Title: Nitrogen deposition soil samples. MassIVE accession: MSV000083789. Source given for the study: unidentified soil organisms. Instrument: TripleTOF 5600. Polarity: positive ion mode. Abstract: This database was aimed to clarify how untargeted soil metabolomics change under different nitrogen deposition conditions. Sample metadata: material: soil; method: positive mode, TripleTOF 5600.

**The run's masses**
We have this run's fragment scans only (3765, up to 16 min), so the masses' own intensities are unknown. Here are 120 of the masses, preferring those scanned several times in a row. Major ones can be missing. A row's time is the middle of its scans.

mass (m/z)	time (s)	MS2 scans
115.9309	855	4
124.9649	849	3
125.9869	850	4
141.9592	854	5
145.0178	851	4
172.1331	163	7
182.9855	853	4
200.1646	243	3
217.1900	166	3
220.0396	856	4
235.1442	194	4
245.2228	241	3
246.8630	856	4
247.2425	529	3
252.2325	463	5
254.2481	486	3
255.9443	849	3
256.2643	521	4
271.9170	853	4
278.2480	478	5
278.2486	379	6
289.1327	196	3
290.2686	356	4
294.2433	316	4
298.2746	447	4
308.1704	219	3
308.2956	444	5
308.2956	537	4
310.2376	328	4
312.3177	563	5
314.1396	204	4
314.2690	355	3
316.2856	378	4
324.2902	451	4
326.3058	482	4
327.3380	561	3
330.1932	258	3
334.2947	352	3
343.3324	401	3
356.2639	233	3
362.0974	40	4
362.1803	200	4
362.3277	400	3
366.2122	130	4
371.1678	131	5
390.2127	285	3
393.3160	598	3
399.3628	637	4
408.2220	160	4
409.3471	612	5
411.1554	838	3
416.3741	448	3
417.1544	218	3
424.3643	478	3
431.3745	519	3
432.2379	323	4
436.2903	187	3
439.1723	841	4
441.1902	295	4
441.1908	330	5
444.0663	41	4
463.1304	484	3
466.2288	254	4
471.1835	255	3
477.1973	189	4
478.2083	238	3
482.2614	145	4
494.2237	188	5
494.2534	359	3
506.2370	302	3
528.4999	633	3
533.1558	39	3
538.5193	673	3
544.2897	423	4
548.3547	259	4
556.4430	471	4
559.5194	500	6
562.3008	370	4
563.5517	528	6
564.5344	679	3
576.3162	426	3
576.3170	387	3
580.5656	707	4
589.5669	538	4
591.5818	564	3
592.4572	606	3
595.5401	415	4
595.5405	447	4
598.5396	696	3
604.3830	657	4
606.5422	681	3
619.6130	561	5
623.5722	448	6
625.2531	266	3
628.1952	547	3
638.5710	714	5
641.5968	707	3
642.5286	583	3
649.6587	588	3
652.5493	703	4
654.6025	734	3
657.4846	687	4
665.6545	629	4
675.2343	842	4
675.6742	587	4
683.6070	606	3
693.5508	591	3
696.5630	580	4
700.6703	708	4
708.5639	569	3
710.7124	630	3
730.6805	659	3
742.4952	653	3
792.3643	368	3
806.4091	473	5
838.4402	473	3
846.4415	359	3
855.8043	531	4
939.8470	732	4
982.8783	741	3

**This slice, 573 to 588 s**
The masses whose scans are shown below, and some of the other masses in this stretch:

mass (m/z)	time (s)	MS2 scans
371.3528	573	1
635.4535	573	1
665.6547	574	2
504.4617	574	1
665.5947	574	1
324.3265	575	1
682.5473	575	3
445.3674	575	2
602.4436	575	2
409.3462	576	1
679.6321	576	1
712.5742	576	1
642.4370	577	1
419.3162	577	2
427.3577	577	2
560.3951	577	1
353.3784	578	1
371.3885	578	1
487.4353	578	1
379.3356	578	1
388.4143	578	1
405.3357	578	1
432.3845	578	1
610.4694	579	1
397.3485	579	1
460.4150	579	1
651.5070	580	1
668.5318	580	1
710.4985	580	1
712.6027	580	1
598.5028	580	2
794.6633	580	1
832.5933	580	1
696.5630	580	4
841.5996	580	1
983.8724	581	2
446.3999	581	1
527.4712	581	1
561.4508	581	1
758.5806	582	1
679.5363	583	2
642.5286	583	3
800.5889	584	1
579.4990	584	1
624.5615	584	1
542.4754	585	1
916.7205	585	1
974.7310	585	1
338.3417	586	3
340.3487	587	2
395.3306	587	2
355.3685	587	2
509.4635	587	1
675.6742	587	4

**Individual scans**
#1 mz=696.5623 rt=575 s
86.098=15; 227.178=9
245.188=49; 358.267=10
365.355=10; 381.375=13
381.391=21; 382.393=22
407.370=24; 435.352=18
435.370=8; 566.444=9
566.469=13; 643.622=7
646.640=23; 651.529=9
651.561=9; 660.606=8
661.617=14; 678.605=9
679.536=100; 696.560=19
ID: Likely formula C38H70N4O6 ([M+NH4]+, ion C38H74N5O6+). This scan alone may not settle the call. Estimated probability 0.90.
Fragment ions:
- 696.560 C38H74N5O6+ precursor
- 679.536 C38H71N4O6+ loss of NH3
- 566.444 C33H60NO6+
- 435.352 C21H47N4O5+
- 382.393 C22H48N5+
- 381.375 C25H49O2+
- 365.355 C23H45N2O+

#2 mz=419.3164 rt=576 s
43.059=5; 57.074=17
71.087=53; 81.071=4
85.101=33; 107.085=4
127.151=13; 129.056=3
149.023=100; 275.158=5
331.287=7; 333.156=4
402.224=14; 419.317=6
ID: Tentative formulas, best first: C26H43O4+, score 0.57. Under C26H43O4+: assigned product ions: 331.287 C19H39O4+, 149.023 C8H5O3+, 107.085 C8H11+, 85.101 C6H13+, 71.087 C5H11+.

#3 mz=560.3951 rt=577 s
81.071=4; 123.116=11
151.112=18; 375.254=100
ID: [M+NH4]+ of TG 30:6, C33H50O6 (rule-based lipid annotation).
Fragment ions:
- 375.254 C23H35O4+
- 151.112 C10H15O+
- 123.116 C9H15+

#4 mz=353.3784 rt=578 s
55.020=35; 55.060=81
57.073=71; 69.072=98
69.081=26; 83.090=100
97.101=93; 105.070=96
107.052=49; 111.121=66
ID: Tentative composition C24H49O+. Another ion of the same compound would help confirm this.

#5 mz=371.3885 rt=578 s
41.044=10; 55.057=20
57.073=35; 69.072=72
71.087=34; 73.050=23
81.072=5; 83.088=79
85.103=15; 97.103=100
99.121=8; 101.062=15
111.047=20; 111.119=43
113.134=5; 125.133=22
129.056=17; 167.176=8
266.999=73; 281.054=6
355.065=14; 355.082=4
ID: Composition C24H51O2+; not identified further. This scan alone may not settle the call. Some main peaks are unassigned, so the spectrum may be mixed.

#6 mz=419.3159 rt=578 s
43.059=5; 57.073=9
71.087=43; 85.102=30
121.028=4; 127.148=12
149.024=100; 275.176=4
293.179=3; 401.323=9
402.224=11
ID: [M+H]+ of C26H42O4; probably Diisononyl phthalate, CC(C)CCCCCCOC(=O)c1ccccc1C(=O)OCCCCCCC(C)C or a near isomer. Estimated probability 0.73. Class: Benzene and substituted derivatives.
Fragment ions:
- 149.024 C8H5O3+
- 127.148 C9H19+
- 121.028 C7H5O2+
- 85.102 C6H13+
- 71.087 C5H11+

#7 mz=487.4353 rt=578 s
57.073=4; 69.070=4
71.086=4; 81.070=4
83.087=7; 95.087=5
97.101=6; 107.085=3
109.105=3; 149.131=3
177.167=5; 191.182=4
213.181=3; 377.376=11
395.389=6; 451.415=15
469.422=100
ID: Likely the lipid MG 26:0;O (C29H58O5, [M+H]+). Estimated probability 0.81.
Fragment ions:
- 469.422 C29H57O4+ loss of H2O
- 451.415 C29H55O3+ loss of 2 H2O
- 395.389 C26H51O2+ loss of C3H8O3
- 377.376 C26H49O+
- 97.101 C7H13+
- 95.087 C7H11+
- 83.087 C6H11+
- 81.070 C6H9+
- 71.086 C5H11+

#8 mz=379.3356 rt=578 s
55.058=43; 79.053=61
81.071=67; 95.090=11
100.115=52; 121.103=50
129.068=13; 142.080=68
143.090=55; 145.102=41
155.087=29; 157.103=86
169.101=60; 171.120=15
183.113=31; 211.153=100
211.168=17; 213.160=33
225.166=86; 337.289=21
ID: Tentative composition C28H43+. Another ion of the same compound would help confirm this.

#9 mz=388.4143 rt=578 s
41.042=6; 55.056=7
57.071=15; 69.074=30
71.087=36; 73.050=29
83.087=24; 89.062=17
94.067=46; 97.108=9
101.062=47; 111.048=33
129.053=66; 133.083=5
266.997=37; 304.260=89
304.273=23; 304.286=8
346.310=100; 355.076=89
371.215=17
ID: Tentative composition C24H54NO2+. Another ion of the same compound would help confirm this. Some main peaks are unassigned, so the spectrum may be mixed.

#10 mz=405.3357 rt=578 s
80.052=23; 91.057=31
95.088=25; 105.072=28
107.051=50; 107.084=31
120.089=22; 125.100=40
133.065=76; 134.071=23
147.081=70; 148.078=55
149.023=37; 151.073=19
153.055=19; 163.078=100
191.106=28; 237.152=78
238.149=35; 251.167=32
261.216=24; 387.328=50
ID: Precursor loses H2O to 387.328.

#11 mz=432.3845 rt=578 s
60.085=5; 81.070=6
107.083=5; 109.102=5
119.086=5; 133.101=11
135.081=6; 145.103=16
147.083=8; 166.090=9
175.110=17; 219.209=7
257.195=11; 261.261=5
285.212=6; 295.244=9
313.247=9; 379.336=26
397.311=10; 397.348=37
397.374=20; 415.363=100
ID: Composition C28H50NO2+; not identified further. Another ion of the same compound would help confirm this. Estimated probability 0.93.
Fragment ions:
- 397.348 C28H45O+ loss of H2O + NH3
- 379.336 C28H43+ loss of 2 H2O + NH3
- 175.110 C12H15O+
- 145.103 C11H13+
- 135.081 C9H11O+
- 133.101 C10H13+
- 119.086 C9H11+
- 109.102 C8H13+
- 81.070 C6H9+

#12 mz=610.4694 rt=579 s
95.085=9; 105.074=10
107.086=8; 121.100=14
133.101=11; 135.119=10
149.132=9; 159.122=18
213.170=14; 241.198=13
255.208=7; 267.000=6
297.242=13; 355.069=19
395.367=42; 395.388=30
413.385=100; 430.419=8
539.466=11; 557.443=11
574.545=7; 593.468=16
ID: Tentative composition C35H64NO7+. Estimated probability 0.66.
Fragment ions:
- 557.443 C32H61O7+ loss of C3H3N
- 539.466 C33H63O5+ loss of C2HNO2
- 395.388 C26H51O2+
- 297.242 C18H33O3+
- 149.132 C11H17+
- 133.101 C10H13+
- 121.100 C9H13+
- 107.086 C8H11+
- 95.085 C7H11+

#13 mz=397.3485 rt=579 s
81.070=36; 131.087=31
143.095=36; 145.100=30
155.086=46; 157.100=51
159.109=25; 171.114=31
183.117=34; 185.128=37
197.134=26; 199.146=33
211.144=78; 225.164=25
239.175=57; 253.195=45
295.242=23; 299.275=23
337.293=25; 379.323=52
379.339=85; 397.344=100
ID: Composition C28H45O+; not identified further.

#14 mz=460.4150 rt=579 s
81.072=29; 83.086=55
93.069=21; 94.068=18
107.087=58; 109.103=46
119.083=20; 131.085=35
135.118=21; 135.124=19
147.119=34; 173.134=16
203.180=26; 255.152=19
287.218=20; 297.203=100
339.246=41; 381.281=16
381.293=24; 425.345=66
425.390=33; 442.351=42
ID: Tentative composition C30H54NO2+. This scan alone may not settle the call. Some main peaks are unassigned, so the spectrum may be mixed.

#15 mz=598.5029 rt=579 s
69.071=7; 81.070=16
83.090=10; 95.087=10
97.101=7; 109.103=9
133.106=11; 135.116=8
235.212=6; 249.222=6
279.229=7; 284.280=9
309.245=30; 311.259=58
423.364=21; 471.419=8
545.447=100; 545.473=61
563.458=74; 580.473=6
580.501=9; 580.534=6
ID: Tentative composition C35H68NO6+.

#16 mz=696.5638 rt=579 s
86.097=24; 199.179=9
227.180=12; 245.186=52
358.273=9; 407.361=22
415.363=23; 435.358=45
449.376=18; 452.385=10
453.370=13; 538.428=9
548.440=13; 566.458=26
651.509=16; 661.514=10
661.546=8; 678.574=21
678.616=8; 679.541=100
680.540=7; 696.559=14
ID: Likely formula C38H70N4O6 ([M+NH4]+, ion C38H74N5O6+). Estimated probability 0.95.
Fragment ions:
- 696.559 C38H74N5O6+ precursor
- 679.541 C38H71N4O6+ loss of NH3
- 651.509 C36H67N4O6+ loss of C2H7N
- 449.376 C27H49N2O3+
- 415.363 C22H47N4O3+
- 245.186 C12H25N2O3+
- 227.180 C17H23+
- 86.097 C5H12N+

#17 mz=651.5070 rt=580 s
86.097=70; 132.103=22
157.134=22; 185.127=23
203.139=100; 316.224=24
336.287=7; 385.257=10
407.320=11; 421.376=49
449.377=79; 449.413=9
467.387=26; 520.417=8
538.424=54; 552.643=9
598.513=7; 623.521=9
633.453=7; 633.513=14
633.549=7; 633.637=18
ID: Likely formula C36H66N4O6 ([M+H]+, ion C36H67N4O6+). Estimated probability 0.85. Class: Carboxylic acids and derivatives.
Fragment ions:
- 520.417 C35H54NO2+
- 467.387 C27H51N2O4+
- 449.377 C27H49N2O3+
- 385.257 C21H37O6+
- 336.287 C16H38N3O4+
- 316.224 C15H30N3O4+
- 203.139 C9H19N2O3+
- 185.127 C9H17N2O2+
- 157.134 C8H17N2O+
- 132.103 C6H14NO2+
- 86.097 C5H12N+

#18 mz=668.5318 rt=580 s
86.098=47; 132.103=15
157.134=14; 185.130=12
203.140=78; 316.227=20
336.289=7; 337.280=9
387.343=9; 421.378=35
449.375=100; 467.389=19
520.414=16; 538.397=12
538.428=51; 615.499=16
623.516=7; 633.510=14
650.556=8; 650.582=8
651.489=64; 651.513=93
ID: Comes out with scan 17, and together they fit one molecule, C36H66N4O6, as [M+H]+ there and [M+NH4]+ here. So this ion is probably C36H70N5O6+.
Fragment ions:
- 651.513 C36H67N4O6+ loss of NH3
- 623.516 C35H67N4O5+ loss of CH3NO
- 538.397 C28H52N5O5+
- 467.389 C27H51N2O4+
- 449.375 C27H49N2O3+
- 337.280 C15H37N4O4+
- 316.227 C20H30NO2+
- 203.140 C9H19N2O3+
- 185.130 C9H17N2O2+
- 157.134 C8H17N2O+
- 132.103 C6H14NO2+

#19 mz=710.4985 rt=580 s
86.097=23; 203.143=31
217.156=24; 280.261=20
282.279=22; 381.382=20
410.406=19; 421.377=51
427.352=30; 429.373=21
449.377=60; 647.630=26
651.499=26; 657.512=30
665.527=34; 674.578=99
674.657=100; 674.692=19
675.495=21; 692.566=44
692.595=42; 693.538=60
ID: Small ions: 86.097 C5H12N+.

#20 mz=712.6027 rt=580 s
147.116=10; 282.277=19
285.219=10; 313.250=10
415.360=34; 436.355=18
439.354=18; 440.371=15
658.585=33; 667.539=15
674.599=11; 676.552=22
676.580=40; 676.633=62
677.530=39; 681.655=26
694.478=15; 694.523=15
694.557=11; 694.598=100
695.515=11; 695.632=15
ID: Precursor loses 2 H2O to 676.580.

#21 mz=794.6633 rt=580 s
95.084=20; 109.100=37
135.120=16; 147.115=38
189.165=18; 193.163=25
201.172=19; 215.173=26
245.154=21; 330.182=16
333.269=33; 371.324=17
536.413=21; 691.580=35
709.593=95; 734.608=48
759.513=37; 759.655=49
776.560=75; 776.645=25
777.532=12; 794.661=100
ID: No confident match or formula.

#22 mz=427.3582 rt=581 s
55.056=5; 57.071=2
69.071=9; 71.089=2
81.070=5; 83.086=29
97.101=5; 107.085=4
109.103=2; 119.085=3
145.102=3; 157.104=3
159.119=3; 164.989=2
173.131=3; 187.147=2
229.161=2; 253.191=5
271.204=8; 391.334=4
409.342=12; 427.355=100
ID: Likely formula C29H46O2 ([M+H]+, ion C29H47O2+). Estimated probability 0.91. Class: Steroids and steroid derivatives.
Structure candidates for C29H46O2 [M+H]+, most likely first:
- 6-Hydroxystigmasta-4,22-dien-3-one, CCC(C=CC(C)C1CCC2C3CC(O)C4=CC(=O)CCC4(C)C3CCC12C)C(C)C (0.10)
- 7-Oxostigmasterol, CCC(C=CC(C)C1CCC2C3C(=O)C=C4CC(O)CCC4(C)C3CCC12C)C(C)C (0.10)
- CCC(C=CC(C)C1CCC2C3CC(=O)C4CC5OC5CC4(C)C3CCC12C)C(C)C (0.07)
- CCC(C=CC(C)C1CCC2C3CC=C4CC(O)CC(=O)C4(C)C3CCC12C)C(C)C (0.04)
- something else (0.69)
Fragment ions:
- 427.355 C29H47O2+ precursor
- 391.334 C29H43+ loss of 2 H2O
- 271.204 C19H27O+
- 229.161 C16H21O+
- 187.147 C14H19+
- 159.119 C12H15+
- 145.102 C11H13+
- 119.085 C9H11+
- 109.103 C8H13+
- 107.085 C8H11+
- 97.101 C7H13+
- 83.086 C6H11+
- 81.070 C6H9+
- 69.071 C5H9+
- 57.071 C4H9+

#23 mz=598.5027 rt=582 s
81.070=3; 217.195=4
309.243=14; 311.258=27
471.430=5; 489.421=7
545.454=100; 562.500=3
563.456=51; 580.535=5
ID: Likely formula C35H64O6 ([M+NH4]+, ion C35H68NO6+). Estimated probability 0.80.
Fragment ions:
- 545.454 C35H61O4+ loss of 2 H2O + NH3
- 489.421 C28H57O6+
- 311.258 C19H35O3+
- 309.243 C19H33O3+

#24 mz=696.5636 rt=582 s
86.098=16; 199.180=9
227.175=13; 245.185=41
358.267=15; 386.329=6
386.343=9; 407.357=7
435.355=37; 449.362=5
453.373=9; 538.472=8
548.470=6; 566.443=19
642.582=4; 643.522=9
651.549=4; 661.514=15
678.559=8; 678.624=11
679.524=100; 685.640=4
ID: Likely formula C38H70N4O6 ([M+NH4]+, ion C38H74N5O6+). This scan alone may not settle the call. Estimated probability 0.90.
Fragment ions:
- 678.559 C38H72N5O5+ loss of H2O
- 651.549 C37H71N4O5+ loss of CH3NO
- 643.522 C38H67N4O4+ loss of 2 H2O + NH3
- 566.443 C33H60NO6+
- 453.373 C26H49N2O4+
- 407.357 C20H47N4O4+
- 386.343 C26H44NO+
- 386.329 C22H44NO4+
- 245.185 C12H25N2O3+
- 227.175 C12H23N2O2+
- 199.180 C11H23N2O+
- 86.098 C5H12N+

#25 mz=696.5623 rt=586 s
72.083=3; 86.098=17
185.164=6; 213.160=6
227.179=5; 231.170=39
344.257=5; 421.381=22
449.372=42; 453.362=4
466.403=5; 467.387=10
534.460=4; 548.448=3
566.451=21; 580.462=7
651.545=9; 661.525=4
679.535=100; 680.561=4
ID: Likely formula C38H70N4O6 ([M+NH4]+, ion C38H74N5O6+). Estimated probability 0.88.
Fragment ions:
- 679.535 C38H71N4O6+ loss of NH3
- 661.525 C38H69N4O5+ loss of H2O + NH3
- 651.545 C37H71N4O5+ loss of CH3NO
- 566.451 C32H60N3O5+
- 467.387 C27H51N2O4+
- 466.403 C27H52N3O3+
- 421.381 C26H49N2O2+
- 231.170 C11H23N2O3+
- 227.179 C17H23+
- 213.160 C11H21N2O2+
- 185.164 C10H21N2O+
- 86.098 C5H12N+

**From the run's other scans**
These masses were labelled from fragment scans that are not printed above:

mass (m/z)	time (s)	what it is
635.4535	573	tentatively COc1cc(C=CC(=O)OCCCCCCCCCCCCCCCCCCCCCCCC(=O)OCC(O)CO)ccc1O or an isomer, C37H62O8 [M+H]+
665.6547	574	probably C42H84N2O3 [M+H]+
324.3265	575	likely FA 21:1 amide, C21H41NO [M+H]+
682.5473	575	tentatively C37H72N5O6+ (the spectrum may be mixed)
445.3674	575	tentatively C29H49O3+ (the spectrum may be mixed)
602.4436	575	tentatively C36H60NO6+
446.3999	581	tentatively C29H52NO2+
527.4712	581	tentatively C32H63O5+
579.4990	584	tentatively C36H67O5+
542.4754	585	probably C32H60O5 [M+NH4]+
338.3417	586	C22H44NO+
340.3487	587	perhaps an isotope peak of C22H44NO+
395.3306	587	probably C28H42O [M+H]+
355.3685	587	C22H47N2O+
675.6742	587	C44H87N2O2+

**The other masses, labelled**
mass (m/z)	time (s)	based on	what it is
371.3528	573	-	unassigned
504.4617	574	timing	probably [M+NH4]+ of the molecule that gives 487.4353 (likely MG 26:0;O)
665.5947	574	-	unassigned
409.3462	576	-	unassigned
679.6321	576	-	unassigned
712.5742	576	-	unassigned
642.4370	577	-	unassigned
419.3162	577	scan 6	likely Diisononyl phthalate or an isomer, C26H42O4 [M+H]+, usually a lab contaminant
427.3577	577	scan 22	probably C29H46O2 [M+H]+
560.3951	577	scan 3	TG 30:6, C33H50O6 [M+NH4]+
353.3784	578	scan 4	tentatively C24H49O+
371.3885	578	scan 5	probably C24H51O2+ (the spectrum may be mixed)
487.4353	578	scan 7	likely MG 26:0;O, C29H58O5 [M+H]+
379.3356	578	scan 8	tentatively C28H43+
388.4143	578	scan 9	tentatively C24H54NO2+ (the spectrum may be mixed)
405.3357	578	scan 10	unassigned
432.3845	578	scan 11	probably C28H50NO2+
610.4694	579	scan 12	tentatively C35H64NO7+
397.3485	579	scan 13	probably C28H45O+
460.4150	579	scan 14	tentatively C30H54NO2+ (the spectrum may be mixed)
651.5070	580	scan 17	probably C36H66N4O6 [M+H]+
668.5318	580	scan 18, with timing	probably [M+NH4]+ of the molecule that gives 651.5070 (C36H66N4O6)
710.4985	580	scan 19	unassigned
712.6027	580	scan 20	unassigned
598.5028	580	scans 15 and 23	probably C35H64O6 [M+NH4]+
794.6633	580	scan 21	unassigned
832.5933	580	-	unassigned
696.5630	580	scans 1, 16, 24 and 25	probably C38H70N4O6 [M+NH4]+
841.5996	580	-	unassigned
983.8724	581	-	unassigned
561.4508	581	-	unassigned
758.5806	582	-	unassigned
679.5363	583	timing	probably [M+H]+ of the molecule that gives 696.5630 (C38H70N4O6)
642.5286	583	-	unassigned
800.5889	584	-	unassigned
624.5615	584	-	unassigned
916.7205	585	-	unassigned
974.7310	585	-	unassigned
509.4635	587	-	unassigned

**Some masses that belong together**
- At 578 s, 2 masses probably come from one molecule, likely MG 26:0;O (C29H58O5): 487.4353 [M+H]+ and 504.4617 [M+NH4]+.
- At 580 s, 2 masses probably come from one molecule, C36H66N4O6: 651.5070 [M+H]+ and 668.5318 [M+NH4]+.
- At 580 s, 2 masses probably come from one molecule, C38H70N4O6: 696.5630 [M+NH4]+ and 679.5363 [M+H]+.